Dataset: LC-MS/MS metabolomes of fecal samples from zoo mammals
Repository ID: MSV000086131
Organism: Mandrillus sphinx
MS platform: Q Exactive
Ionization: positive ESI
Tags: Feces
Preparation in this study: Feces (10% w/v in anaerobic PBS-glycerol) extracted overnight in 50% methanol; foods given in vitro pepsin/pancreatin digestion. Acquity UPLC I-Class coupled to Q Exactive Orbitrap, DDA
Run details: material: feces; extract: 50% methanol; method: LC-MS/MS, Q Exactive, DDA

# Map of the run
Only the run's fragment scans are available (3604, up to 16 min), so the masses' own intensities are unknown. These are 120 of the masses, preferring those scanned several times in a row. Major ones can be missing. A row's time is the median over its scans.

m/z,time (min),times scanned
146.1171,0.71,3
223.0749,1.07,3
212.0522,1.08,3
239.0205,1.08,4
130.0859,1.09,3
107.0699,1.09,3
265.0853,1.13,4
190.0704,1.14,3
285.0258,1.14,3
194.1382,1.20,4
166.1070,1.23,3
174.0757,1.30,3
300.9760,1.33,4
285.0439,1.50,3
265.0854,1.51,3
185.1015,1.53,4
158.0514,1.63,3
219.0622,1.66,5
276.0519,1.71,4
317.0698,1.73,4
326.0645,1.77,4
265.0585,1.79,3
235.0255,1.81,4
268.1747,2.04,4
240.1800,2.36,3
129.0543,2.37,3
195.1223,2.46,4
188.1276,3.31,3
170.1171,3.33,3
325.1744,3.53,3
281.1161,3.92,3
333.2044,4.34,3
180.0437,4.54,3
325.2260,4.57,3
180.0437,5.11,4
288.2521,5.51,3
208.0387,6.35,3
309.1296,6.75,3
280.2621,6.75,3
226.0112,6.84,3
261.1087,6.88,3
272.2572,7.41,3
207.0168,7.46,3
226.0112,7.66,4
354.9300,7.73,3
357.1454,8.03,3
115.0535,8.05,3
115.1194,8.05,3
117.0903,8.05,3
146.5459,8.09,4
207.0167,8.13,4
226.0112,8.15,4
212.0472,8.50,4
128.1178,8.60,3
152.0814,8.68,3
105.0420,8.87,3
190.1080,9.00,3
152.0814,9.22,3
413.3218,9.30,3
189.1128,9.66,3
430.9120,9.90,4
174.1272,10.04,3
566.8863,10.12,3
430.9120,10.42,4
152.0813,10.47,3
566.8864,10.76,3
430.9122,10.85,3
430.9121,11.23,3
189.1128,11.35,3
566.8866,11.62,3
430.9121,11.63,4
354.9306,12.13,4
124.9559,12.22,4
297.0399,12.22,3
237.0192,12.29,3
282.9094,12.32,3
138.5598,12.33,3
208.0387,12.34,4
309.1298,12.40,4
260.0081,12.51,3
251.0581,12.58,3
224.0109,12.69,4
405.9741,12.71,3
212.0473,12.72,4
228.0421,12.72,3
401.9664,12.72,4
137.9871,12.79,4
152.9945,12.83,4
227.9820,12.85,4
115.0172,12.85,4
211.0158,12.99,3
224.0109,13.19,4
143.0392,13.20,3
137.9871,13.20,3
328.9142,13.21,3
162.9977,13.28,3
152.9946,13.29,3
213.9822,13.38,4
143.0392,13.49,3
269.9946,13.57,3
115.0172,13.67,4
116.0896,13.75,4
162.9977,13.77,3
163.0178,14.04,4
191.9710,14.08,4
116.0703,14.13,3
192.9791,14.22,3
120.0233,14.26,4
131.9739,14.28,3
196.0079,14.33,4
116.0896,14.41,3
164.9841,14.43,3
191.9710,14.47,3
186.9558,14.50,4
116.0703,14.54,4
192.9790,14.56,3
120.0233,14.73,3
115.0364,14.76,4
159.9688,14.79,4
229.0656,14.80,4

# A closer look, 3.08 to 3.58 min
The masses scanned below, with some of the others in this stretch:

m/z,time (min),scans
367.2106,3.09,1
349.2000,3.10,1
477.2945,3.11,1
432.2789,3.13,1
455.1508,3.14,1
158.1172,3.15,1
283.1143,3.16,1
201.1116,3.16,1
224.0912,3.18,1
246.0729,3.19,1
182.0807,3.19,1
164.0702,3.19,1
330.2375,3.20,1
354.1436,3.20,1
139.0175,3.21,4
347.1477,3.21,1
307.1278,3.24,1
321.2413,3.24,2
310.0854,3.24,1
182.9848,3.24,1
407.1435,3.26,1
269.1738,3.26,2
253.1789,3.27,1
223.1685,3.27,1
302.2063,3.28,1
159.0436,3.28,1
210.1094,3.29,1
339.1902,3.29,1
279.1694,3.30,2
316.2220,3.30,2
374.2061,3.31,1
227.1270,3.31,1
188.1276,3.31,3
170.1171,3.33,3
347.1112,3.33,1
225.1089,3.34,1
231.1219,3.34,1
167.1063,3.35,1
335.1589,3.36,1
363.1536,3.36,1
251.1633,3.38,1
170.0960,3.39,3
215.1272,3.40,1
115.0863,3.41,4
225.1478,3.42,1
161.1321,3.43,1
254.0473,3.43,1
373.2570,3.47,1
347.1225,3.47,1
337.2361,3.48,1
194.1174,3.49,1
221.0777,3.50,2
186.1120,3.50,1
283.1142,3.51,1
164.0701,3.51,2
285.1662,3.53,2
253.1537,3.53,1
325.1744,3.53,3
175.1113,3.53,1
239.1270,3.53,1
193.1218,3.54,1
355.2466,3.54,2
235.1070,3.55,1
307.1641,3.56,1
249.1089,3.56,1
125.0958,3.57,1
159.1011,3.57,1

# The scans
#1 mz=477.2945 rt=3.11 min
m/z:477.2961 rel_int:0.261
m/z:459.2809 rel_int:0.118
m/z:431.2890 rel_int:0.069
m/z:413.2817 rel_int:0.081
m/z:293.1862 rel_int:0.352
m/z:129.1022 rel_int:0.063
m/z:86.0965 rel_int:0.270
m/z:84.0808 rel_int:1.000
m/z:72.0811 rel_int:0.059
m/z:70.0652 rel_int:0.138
Composition C26H41N2O6+; not identified further. Confidence 0.99.
Peaks: 477.2961 precursor; 431.2890 C25H39N2O4+; 293.1862 C16H25N2O3+; 129.1022 C6H13N2O+; 86.0965 C5H12N+; 84.0808 C5H10N+; 72.0811 C4H10N+; 70.0652 C4H8N+
Structure candidates, most likely first: CCCCCC(O)C=CC1=C(CC=CCCCC(=O)O)C(C)(O)N(CCCCC(N)C(=O)O)C1=O as [M+H-H2O]+: 8%; CCCCCC(=O)C=CC1=C(CC=CCCCC(=O)O)C(C)N(CCCCC(N)C(=O)O)C1=O as [M+H]+ (in silico): 4%; not listed: 88%

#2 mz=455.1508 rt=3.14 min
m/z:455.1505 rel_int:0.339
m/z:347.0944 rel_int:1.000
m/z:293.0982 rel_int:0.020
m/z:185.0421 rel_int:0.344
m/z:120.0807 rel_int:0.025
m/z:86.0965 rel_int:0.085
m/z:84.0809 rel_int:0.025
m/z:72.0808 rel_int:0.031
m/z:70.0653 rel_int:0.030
Ion C19H28NaO11+, likely [M+Na]+ of C19H28O11; structure open. This ion alone may not settle the call. Confidence 0.86.
Peaks: 455.1505 precursor; 347.0944 C12H20NaO10+; 185.0421 C6H10NaO5+

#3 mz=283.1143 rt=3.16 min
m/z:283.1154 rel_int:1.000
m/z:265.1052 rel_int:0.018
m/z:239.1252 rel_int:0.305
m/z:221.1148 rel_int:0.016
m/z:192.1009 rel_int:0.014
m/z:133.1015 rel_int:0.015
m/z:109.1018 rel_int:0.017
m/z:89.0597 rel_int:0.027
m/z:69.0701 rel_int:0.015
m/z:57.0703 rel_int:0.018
Ion C12H20NaO6+, likely [M+Na]+ of C12H20O6; structure open. Confidence 0.95.
Peaks: 283.1154 precursor; 265.1052 C12H18NaO5+; 239.1252 C11H20NaO4+; 221.1148 C11H18NaO3+; 133.1015 C10H13+; 109.1018 C8H13+; 89.0597 C4H9O2+; 69.0701 C5H9+; 57.0703 C4H9+

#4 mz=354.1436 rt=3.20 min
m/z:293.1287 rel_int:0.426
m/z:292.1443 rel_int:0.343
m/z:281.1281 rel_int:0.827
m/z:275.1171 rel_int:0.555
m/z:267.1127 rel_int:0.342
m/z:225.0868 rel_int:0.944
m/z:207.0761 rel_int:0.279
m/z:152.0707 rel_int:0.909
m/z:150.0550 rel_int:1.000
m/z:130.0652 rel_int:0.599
Ion C19H20N3O4+, likely [M+H]+ of C19H19N3O4; structure open. Confidence 0.86.
Peaks: 293.1287 C18H17N2O2+; 292.1443 C18H18N3O+; 281.1281 C17H17N2O2+; 275.1171 C18H15N2O+; 267.1127 C16H15N2O2+; 225.0868 C10H13N2O4+; 207.0761 C10H11N2O3+; 152.0707 C8H10NO2+; 150.0550 C8H8NO2+; 130.0652 C9H8N+
Structure candidates for C19H19N3O4 [M+H]+, most likely first: Cc1ncc(CO)c(C2NC(C(=O)O)Cc3c2[nH]c2ccccc32)c1O: 46%; Cc1ncc(CO)c(C=NC(Cc2c[nH]c3ccccc23)C(=O)O)c1O: 9%; O=C(O)C1=CC(=CC=NC(Cc2c[nH]c3ccccc23)C(=O)O)CCN1: 3%; not listed: 42%

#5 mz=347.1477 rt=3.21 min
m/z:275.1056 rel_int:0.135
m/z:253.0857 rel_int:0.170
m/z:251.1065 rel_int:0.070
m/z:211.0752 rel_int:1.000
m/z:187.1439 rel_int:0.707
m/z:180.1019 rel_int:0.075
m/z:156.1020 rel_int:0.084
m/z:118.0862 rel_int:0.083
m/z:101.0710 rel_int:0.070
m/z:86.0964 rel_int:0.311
Low-mass fragments fit 156.1020 C8H14NO2+, 118.0862 C5H12NO2+, 101.0710 C4H9N2O+, 86.0964 C5H12N+. Possible markers: 86.0964 (leucine or isoleucine immonium). No confident formula. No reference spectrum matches.

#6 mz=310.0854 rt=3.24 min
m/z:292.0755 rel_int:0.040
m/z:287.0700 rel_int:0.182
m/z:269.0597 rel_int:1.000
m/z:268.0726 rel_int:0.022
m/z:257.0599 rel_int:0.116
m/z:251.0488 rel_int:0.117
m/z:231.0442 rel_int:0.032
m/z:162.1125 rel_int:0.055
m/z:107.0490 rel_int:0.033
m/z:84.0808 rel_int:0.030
Tentative formulas, best first: C21H12NO2+, score 0.78. Top candidate: [M+H]+ of C21H11NO2. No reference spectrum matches.

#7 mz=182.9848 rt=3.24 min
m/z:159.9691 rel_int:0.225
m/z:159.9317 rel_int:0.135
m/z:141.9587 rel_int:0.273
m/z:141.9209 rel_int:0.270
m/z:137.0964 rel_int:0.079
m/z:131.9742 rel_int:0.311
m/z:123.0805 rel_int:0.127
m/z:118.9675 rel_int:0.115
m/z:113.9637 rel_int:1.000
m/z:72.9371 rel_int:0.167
Reads as inorganic or metal-containing ion. Confidence 0.80.

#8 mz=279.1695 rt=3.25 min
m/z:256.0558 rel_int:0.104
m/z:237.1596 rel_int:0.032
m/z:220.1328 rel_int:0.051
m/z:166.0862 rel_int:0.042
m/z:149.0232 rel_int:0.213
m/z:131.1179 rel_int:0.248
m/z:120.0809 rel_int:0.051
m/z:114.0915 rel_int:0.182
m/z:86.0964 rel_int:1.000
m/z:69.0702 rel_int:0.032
Ion C15H23N2O3+, likely [M+H]+ of C15H22N2O3; structure open. Confidence 0.87. Class: Carboxylic acids and derivatives. This scan alone may not settle the call.
Peaks: 220.1328 C13H18NO2+; 166.0862 C9H12NO2+; 149.0232 C8H5O3+; 131.1179 C6H15N2O+; 120.0809 C8H10N+; 114.0915 C6H12NO+; 86.0964 C5H12N+

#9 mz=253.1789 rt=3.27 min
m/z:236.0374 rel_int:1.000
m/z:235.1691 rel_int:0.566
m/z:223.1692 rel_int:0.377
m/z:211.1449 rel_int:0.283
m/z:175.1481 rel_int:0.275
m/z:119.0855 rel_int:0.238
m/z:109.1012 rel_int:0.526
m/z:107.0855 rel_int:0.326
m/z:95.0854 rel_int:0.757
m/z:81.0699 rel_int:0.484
Ion C15H25O3+, likely [M+H]+ of C15H24O3; structure open. Confidence 0.85.
Peaks: 235.1691 C15H23O2+; 223.1692 C14H23O2+; 175.1481 C13H19+; 119.0855 C9H11+; 109.1012 C8H13+; 107.0855 C8H11+; 95.0854 C7H11+; 81.0699 C6H9+

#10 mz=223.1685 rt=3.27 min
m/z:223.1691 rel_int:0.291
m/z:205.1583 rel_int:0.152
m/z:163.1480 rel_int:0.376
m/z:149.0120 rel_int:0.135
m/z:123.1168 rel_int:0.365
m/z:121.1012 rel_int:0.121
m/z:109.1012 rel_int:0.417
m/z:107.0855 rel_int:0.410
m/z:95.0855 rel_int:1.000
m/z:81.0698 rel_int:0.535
Composition C14H23O2+; not identified further. Confidence 1.00.
Peaks: 223.1691 precursor; 205.1583 C14H21O+; 163.1480 C12H19+; 123.1168 C9H15+; 121.1012 C9H13+; 109.1012 C8H13+; 107.0855 C8H11+; 95.0855 C7H11+; 81.0698 C6H9+

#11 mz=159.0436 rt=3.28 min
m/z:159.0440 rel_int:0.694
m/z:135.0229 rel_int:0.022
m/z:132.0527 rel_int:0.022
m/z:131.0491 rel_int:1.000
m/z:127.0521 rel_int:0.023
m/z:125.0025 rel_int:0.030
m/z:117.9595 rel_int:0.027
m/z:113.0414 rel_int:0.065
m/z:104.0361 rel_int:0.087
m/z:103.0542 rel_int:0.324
Composition C10H7O2+; not identified further. This scan alone may not settle the call. Confidence 0.92.
Peaks: 159.0440 precursor; 131.0491 C9H7O+; 103.0542 C8H7+
Structure candidates for C10H6O2 [M+H]+, most likely first: 1,4-Naphthoquinone, O=C1C=CC(=O)c2ccccc21: 25%; 1,2-Naphthoquinone, O=C1C=Cc2ccccc2C1=O: 11%; 3-methylideneindene-1,2-dione, C=C1C(=O)C(=O)c2ccccc21: 4%; not listed: 60%

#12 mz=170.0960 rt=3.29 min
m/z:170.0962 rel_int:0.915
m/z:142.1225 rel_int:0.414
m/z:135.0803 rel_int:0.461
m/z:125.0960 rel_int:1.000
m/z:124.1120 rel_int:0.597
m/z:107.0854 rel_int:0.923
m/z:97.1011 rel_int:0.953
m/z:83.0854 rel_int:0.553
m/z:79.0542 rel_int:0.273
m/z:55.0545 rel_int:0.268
Tentative composition C12H12N+. This scan alone may not settle the call. Some main peaks are unassigned, so the spectrum may be mixed.

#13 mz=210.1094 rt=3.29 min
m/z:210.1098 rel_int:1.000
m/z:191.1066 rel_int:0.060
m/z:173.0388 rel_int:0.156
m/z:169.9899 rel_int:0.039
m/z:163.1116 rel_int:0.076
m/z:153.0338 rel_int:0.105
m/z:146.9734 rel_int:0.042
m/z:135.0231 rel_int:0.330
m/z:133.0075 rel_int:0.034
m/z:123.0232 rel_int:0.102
Composition C9H17NNaO3+; not identified further. This ion alone may not settle the call.

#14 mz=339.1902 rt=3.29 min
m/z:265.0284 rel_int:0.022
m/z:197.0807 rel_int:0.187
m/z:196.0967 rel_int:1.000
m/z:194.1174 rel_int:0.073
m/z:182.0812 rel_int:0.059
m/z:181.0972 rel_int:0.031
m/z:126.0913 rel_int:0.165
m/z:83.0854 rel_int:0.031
Ion C17H27N2O5+; neutral C17H26N2O5, RDBE 6; structure open.
Peaks: 197.0807 C10H13O4+; 196.0967 C10H14NO3+; 194.1174 C11H16NO2+; 182.0812 C9H12NO3+; 126.0913 C7H12NO+

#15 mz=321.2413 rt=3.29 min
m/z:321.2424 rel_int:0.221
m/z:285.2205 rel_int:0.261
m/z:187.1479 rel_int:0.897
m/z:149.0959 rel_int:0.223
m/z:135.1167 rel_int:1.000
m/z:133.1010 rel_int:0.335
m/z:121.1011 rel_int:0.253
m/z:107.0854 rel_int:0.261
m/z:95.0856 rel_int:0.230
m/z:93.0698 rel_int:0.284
Best formula C20H32O3 as [M+H]+; not identified further.
Peaks: 321.2424 precursor; 285.2205 C20H29O+; 187.1479 C14H19+; 149.0959 C10H13O+; 135.1167 C10H15+; 133.1010 C10H13+; 121.1011 C9H13+; 107.0854 C8H11+; 95.0856 C7H11+; 93.0698 C7H9+

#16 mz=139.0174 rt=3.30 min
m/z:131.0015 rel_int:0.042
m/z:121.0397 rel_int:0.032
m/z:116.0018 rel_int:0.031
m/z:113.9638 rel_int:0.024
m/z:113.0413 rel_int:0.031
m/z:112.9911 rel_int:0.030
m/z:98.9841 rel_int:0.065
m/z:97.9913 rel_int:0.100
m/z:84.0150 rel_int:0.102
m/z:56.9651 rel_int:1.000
Probably not a sample metabolite as such: calcium adduct ion, CaC4H7N2O+. Confidence 0.92.

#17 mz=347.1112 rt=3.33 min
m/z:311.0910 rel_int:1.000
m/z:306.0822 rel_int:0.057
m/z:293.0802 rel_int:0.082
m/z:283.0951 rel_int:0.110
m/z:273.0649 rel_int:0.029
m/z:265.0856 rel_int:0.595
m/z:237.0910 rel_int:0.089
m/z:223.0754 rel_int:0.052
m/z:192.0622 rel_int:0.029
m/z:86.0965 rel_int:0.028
Ion C18H19O7+, likely [M+H]+ of C18H18O7; structure open. Confidence 0.93.
Peaks: 311.0910 C18H15O5+; 293.0802 C18H13O4+; 265.0856 C17H13O3+; 237.0910 C16H13O2+; 223.0754 C15H11O2+
Structure candidates for C18H18O7 [M+H]+, most likely first: Icacenone, O=C1CC2C(CC3OC(=O)C4C3C23COC4(O)C(O)C3)c2occc21: 10%; O=C1OCC(C(O)c2ccc(O)c(O)c2)C1Cc1ccc(O)c(O)c1: 6%; O=C(O)CCCC1=C(CCCC(=O)O)C(=O)c2c(O)cccc2C1=O: 3%; not listed: 81%

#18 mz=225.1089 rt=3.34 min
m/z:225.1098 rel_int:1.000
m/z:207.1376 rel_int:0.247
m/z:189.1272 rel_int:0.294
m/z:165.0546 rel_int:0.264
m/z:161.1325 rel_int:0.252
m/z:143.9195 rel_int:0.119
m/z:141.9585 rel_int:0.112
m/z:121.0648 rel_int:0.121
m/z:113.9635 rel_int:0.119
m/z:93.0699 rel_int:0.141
Composition C10H18NaO4+; not identified further. This ion alone may not settle the call.

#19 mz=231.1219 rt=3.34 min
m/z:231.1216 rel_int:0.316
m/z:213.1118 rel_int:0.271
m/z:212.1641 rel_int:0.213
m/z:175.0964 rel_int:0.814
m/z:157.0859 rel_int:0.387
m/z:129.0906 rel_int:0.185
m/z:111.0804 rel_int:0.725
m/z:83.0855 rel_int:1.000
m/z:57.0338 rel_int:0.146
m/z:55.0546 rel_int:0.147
Composition C11H19O5+; not identified further. Confidence 0.99.
Peaks: 231.1216 precursor; 213.1118 C11H17O4+; 175.0964 C8H15O4+; 157.0859 C8H13O3+; 129.0906 C7H13O2+; 111.0804 C7H11O+; 83.0855 C6H11+; 57.0338 C3H5O+; 55.0546 C4H7+
Structure candidates for C11H18O5 [M+H]+, most likely first: 8-(oxiran-2-ylmethoxy)-8-oxooctanoic acid, O=C(O)CCCCCCC(=O)OCC1CO1: 24%; O=C1CCCCCCC(=O)OC(CO)CO1 (in silico): 3%; not listed: 73%

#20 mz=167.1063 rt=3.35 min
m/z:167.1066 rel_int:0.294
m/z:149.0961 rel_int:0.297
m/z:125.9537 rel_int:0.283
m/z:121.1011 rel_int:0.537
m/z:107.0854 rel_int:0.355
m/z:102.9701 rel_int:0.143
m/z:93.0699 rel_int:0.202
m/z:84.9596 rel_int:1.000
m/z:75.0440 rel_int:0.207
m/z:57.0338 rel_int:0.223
Composition C10H15O2+; not identified further. Confidence 1.00.
Peaks: 167.1066 precursor; 149.0961 C10H13O+; 121.1011 C9H13+; 107.0854 C8H11+; 93.0699 C7H9+; 75.0440 C3H7O2+; 57.0338 C3H5O+

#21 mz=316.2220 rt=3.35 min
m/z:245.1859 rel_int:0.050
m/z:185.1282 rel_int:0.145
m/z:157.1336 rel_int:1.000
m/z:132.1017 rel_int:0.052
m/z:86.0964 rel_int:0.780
Ion C15H30N3O4+, likely [M+H]+ of C15H29N3O4; structure open. Confidence 0.99.
Peaks: 245.1859 C12H25N2O3+; 185.1282 C9H17N2O2+; 157.1336 C8H17N2O+; 132.1017 C6H14NO2+; 86.0964 C5H12N+
Structure candidates for C15H29N3O4 [M+H]+, most likely first: Ala-Ile-Ile, CCC(C)C(NC(=O)C(NC(=O)C(C)N)C(C)CC)C(=O)O: 8%; Ala-Ile-Leu, CCC(C)C(NC(=O)C(C)N)C(=O)NC(CC(C)C)C(=O)O: 6%; Ala-Leu-Ile, CCC(C)C(NC(=O)C(CC(C)C)NC(=O)C(C)N)C(=O)O: 5%; Ala-Leu-Leu, CC(C)CC(NC(=O)C(CC(C)C)NC(=O)C(C)N)C(=O)O: 3%; not listed: 78%

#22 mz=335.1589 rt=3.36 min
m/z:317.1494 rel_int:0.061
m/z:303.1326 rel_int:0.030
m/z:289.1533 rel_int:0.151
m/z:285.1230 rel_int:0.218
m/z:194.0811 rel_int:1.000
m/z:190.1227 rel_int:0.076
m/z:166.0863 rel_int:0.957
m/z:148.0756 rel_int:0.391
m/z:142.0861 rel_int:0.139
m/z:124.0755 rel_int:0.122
Composition C17H23N2O5+; not identified further. Confidence 0.97.
Peaks: 317.1494 C17H21N2O4+; 285.1230 C16H17N2O3+; 194.0811 C10H12NO3+; 190.1227 C12H16NO+; 166.0863 C9H12NO2+; 148.0756 C9H10NO+; 142.0861 C7H12NO2+; 124.0755 C7H10NO+

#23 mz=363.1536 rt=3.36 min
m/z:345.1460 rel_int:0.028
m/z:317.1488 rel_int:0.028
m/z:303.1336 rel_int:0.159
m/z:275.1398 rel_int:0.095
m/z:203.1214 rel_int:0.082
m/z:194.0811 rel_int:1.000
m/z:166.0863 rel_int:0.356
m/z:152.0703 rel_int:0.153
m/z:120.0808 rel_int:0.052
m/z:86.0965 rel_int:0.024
Tentative composition C18H23N2O6+. Confidence 0.50.
Peaks: 303.1336 C16H19N2O4+; 275.1398 C15H19N2O3+; 194.0811 C10H12NO3+; 166.0863 C9H12NO2+; 152.0703 C8H10NO2+; 120.0808 C8H10N+

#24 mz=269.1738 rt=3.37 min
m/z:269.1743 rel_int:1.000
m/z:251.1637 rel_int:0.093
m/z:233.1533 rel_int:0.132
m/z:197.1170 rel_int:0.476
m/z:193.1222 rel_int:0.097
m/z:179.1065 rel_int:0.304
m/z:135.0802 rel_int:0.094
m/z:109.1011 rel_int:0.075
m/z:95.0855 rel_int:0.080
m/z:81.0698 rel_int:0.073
Composition C15H25O4+; not identified further. Confidence 1.00.
Peaks: 269.1743 precursor; 251.1637 C15H23O3+; 233.1533 C15H21O2+; 197.1170 C11H17O3+; 193.1222 C12H17O2+; 179.1065 C11H15O2+; 135.0802 C9H11O+; 109.1011 C8H13+; 95.0855 C7H11+; 81.0698 C6H9+

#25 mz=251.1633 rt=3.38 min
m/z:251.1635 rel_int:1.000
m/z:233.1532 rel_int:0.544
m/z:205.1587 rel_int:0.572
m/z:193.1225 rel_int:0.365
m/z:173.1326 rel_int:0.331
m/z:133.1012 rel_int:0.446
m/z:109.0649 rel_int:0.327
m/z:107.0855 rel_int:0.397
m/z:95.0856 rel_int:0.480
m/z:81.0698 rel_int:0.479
Composition C15H23O3+; not identified further. Confidence 1.00.
Peaks: 251.1635 precursor; 233.1532 C15H21O2+; 205.1587 C14H21O+; 193.1225 C12H17O2+; 173.1326 C13H17+; 133.1012 C10H13+; 109.0649 C7H9O+; 107.0855 C8H11+; 95.0856 C7H11+; 81.0698 C6H9+

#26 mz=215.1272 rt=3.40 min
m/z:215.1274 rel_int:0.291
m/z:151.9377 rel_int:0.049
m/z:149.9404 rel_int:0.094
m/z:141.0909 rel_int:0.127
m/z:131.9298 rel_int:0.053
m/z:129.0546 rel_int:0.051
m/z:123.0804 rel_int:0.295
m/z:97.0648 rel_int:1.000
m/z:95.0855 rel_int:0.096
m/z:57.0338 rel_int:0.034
Ion C11H19O4+, likely [M+H]+ of C11H18O4; structure open. Confidence 0.73.
Peaks: 215.1274 precursor; 141.0909 C8H13O2+; 129.0546 C6H9O3+; 123.0804 C8H11O+; 97.0648 C6H9O+; 95.0855 C7H11+

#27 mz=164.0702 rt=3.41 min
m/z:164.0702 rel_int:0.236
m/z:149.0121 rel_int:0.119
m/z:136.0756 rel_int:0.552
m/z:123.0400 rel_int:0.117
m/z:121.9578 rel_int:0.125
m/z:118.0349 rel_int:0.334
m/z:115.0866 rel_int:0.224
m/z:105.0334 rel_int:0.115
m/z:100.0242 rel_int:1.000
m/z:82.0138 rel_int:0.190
Composition C9H10NO2+; not identified further. This ion alone may not settle the call. Some main peaks are unassigned, so the spectrum may be mixed.

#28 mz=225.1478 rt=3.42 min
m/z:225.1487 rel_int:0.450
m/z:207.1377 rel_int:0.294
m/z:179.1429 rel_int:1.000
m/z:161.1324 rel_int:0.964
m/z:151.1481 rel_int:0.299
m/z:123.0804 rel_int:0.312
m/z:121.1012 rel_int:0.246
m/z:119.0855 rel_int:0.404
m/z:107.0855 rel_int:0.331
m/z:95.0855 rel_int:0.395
Composition C13H21O3+; not identified further. Confidence 1.00.
Peaks: 225.1487 precursor; 207.1377 C13H19O2+; 179.1429 C12H19O+; 161.1324 C12H17+; 151.1481 C11H19+; 123.0804 C8H11O+; 121.1012 C9H13+; 119.0855 C9H11+; 107.0855 C8H11+; 95.0855 C7H11+

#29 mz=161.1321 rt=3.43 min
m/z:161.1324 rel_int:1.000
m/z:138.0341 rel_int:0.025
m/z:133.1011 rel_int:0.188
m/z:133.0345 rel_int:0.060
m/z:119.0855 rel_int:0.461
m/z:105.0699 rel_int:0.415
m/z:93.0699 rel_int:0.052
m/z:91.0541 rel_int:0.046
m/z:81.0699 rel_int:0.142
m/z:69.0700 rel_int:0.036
Composition C12H17+; not identified further. Confidence 0.99.
Peaks: 161.1324 precursor; 133.1011 C10H13+; 119.0855 C9H11+; 105.0699 C8H9+; 93.0699 C7H9+; 91.0541 C7H7+; 81.0699 C6H9+; 69.0700 C5H9+

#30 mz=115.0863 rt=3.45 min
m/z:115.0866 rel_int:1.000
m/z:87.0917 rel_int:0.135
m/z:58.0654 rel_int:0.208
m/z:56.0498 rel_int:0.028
Tentatively 1,3-Dimethyl-2-imidazolidinone, CN1CCN(C)C1=O (C5H10N2O, [M+H]+). Confidence 0.68.
Peaks: 115.0866 precursor; 87.0917 C4H11N2+; 58.0654 C3H8N+; 56.0498 C3H6N+
Structure candidates for C5H10N2O [M+H]+, most likely first: 1,3-Dimethyl-2-imidazolidinone, CN1CCN(C)C1=O: 68%; 1-methylpiperazin-2-one, CN1CCNCC1=O: 7%; not listed: 25%

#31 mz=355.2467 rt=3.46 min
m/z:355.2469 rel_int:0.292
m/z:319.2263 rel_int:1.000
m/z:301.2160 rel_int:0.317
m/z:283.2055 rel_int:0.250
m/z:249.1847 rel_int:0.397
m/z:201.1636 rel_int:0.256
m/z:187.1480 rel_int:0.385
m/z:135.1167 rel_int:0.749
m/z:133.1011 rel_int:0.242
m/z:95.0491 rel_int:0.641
Ion C20H35O5+, likely [M+H]+ of C20H34O5; structure open. Confidence 0.93.
Peaks: 355.2469 precursor; 319.2263 C20H31O3+; 301.2160 C20H29O2+; 283.2055 C20H27O+; 249.1847 C16H25O2+; 187.1480 C14H19+; 135.1167 C10H15+; 133.1011 C10H13+; 95.0491 C6H7O+

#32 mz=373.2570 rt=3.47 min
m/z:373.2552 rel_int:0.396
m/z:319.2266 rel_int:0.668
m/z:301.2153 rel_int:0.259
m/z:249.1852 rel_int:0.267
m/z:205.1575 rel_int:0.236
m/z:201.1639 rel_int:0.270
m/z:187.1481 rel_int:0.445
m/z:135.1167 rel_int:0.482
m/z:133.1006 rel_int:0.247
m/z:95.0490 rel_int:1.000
Ion C20H37O6+, likely [M+H]+ of C20H36O6; structure open. Confidence 0.90.
Peaks: 373.2552 precursor; 319.2266 C20H31O3+; 301.2153 C20H29O2+; 201.1639 C15H21+; 187.1481 C14H19+; 135.1167 C10H15+; 133.1006 C10H13+; 95.0490 C6H7O+

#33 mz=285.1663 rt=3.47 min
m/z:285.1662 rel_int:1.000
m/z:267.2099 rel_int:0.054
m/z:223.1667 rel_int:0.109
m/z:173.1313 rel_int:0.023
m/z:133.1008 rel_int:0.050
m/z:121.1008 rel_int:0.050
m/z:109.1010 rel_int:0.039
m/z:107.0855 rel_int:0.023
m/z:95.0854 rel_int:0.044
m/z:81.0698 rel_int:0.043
Low-mass fragments fit 133.1008 C10H13+, 121.1008 C9H13+, 109.1010 C8H13+, 107.0855 C8H11+, 95.0854 C7H11+, 81.0698 C6H9+. No confident formula. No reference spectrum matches.

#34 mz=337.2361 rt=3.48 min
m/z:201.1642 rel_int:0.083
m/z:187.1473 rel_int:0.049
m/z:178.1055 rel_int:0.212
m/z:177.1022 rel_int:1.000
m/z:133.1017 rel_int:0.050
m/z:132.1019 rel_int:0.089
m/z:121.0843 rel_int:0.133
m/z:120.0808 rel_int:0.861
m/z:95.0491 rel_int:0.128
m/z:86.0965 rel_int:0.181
Low-mass fragments fit 132.1019 C6H14NO2+, 120.0808 C8H10N+, 95.0491 C6H7O+, 86.0965 C5H12N+. Possible markers: 120.0808 (phenylalanine immonium), 86.0965 (leucine or isoleucine immonium). No confident formula. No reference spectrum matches.

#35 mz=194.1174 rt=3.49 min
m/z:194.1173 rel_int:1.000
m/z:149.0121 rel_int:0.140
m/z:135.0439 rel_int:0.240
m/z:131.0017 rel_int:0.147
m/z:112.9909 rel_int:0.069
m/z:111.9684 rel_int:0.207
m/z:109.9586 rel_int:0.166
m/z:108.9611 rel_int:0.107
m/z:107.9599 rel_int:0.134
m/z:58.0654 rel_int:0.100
Tentative composition C11H16NO2+. This scan alone may not settle the call.

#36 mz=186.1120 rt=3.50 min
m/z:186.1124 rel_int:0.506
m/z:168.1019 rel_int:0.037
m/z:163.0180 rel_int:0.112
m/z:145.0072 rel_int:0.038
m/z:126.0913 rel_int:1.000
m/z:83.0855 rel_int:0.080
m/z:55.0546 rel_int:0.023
Ion C9H16NO3+, likely [M+H]+ of C9H15NO3; structure open. Confidence 0.93.
Peaks: 186.1124 precursor; 126.0913 C7H12NO+; 83.0855 C6H11+

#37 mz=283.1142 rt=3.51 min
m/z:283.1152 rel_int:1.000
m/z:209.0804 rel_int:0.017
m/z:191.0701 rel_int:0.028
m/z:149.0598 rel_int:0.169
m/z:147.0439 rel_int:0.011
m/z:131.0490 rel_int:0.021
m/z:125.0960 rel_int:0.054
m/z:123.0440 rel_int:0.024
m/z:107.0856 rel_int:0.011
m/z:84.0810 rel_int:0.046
Low-mass fragments fit 125.0960 C8H13O+, 107.0856 C8H11+. No confident formula. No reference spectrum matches.

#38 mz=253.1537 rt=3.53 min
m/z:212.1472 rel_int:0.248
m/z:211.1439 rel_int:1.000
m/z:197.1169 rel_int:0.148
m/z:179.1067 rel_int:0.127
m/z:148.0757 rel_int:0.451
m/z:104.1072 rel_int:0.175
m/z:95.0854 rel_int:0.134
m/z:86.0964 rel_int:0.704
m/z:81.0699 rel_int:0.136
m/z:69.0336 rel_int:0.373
Tentative composition C13H21N2O3+. This ion alone may not settle the call. Confidence 0.57.
Peaks: 211.1439 C11H19N2O2+; 197.1169 C11H17O3+; 179.1067 C11H15O2+; 148.0757 C9H10NO+; 104.1072 C5H14NO+; 95.0854 C7H11+; 86.0964 C5H12N+; 81.0699 C6H9+; 69.0336 C4H5O+

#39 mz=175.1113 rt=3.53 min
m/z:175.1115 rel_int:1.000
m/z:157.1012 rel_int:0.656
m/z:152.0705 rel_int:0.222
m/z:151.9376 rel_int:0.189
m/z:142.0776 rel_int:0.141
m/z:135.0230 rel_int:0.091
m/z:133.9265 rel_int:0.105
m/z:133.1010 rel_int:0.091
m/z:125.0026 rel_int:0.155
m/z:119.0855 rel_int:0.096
Tentative composition C12H15O+. Confidence 0.53.
Peaks: 175.1115 precursor; 157.1012 C12H13+; 142.0776 C11H10+•; 133.1010 C10H13+; 119.0855 C9H11+

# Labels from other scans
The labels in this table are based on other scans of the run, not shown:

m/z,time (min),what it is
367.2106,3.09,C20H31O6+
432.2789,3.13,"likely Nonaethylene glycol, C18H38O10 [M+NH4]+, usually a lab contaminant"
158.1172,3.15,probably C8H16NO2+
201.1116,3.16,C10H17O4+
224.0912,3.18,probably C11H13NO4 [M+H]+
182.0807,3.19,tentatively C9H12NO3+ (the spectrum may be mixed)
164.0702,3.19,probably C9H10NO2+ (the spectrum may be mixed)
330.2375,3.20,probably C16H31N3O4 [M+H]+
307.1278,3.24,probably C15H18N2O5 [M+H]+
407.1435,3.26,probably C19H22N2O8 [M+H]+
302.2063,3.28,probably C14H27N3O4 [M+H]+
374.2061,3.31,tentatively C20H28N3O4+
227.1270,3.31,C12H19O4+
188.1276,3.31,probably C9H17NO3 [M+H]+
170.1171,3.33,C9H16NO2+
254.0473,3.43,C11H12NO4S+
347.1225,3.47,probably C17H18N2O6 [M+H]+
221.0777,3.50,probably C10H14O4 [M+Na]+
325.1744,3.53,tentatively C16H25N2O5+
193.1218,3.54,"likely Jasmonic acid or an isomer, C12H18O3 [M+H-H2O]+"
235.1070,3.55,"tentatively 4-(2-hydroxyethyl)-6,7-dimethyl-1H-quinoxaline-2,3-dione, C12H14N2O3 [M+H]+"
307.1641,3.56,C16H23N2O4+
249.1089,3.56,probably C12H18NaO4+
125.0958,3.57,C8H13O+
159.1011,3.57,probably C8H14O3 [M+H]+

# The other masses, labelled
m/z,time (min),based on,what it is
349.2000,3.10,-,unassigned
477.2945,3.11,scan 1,C26H41N2O6+
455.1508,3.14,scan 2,probably C19H28O11 [M+Na]+
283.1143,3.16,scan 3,probably C12H20O6 [M+Na]+
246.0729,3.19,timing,probably [M+Na]+ of the molecule that gives 224.0912 (C11H13NO4)
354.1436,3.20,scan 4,probably C19H19N3O4 [M+H]+
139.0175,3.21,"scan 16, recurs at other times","probably a calcium adduct ion (perhaps background, or a peak's tail)"
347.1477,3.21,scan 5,unassigned
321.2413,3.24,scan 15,probably C20H32O3 [M+H]+
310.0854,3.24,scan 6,unassigned
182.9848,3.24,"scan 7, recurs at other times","probably an inorganic or metal-containing ion (perhaps background, or a peak's tail)"
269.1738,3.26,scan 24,C15H25O4+
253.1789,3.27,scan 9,probably C15H24O3 [M+H]+
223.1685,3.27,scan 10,C14H23O2+
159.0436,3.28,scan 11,probably C10H7O2+
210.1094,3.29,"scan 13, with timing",probably [M+Na]+ of the molecule that gives 188.1276 (C9H17NO3)
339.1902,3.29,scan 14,C17H27N2O5+
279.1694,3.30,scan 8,probably C15H22N2O3 [M+H]+
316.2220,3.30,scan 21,probably C15H29N3O4 [M+H]+
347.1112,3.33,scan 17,probably C18H18O7 [M+H]+
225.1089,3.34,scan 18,probably C10H18NaO4+
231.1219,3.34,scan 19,C11H19O5+
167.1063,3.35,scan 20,C10H15O2+
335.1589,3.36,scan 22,C17H23N2O5+
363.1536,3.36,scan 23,tentatively C18H23N2O6+
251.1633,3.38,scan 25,C15H23O3+
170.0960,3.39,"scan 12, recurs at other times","tentatively C12H12N+ (the spectrum may be mixed) (perhaps background, or a peak's tail)"
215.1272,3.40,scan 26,probably C11H18O4 [M+H]+
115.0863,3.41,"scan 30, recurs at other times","tentatively 1,3-Dimethyl-2-imidazolidinone, C5H10N2O [M+H]+ (perhaps background, or a peak's tail)"
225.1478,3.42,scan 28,C13H21O3+
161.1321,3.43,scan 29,C12H17+
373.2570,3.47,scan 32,probably C20H36O6 [M+H]+
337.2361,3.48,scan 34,unassigned
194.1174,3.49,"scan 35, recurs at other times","tentatively C11H16NO2+ (perhaps background, or a peak's tail)"
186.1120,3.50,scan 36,probably C9H15NO3 [M+H]+
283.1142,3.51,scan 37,unassigned
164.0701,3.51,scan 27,probably C9H10NO2+ (the spectrum may be mixed)
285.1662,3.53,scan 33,unassigned
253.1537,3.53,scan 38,tentatively C13H21N2O3+
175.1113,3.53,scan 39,tentatively C12H15O+
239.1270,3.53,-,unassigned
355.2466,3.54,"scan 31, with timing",probably [M+H-H2O]+ of the molecule that gives 373.2570 (C20H36O6)

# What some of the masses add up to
- At 3.18 min, 2 masses probably come from one molecule, C11H13NO4: 224.0912 [M+H]+ and 246.0729 [M+Na]+.
- At 3.31 min, 2 masses probably come from one molecule, C9H17NO3: 188.1276 [M+H]+ and 210.1094 [M+Na]+.
- At 3.47 min, 2 masses probably come from one molecule, C20H36O6: 373.2570 [M+H]+ and 355.2466 [M+H-H2O]+.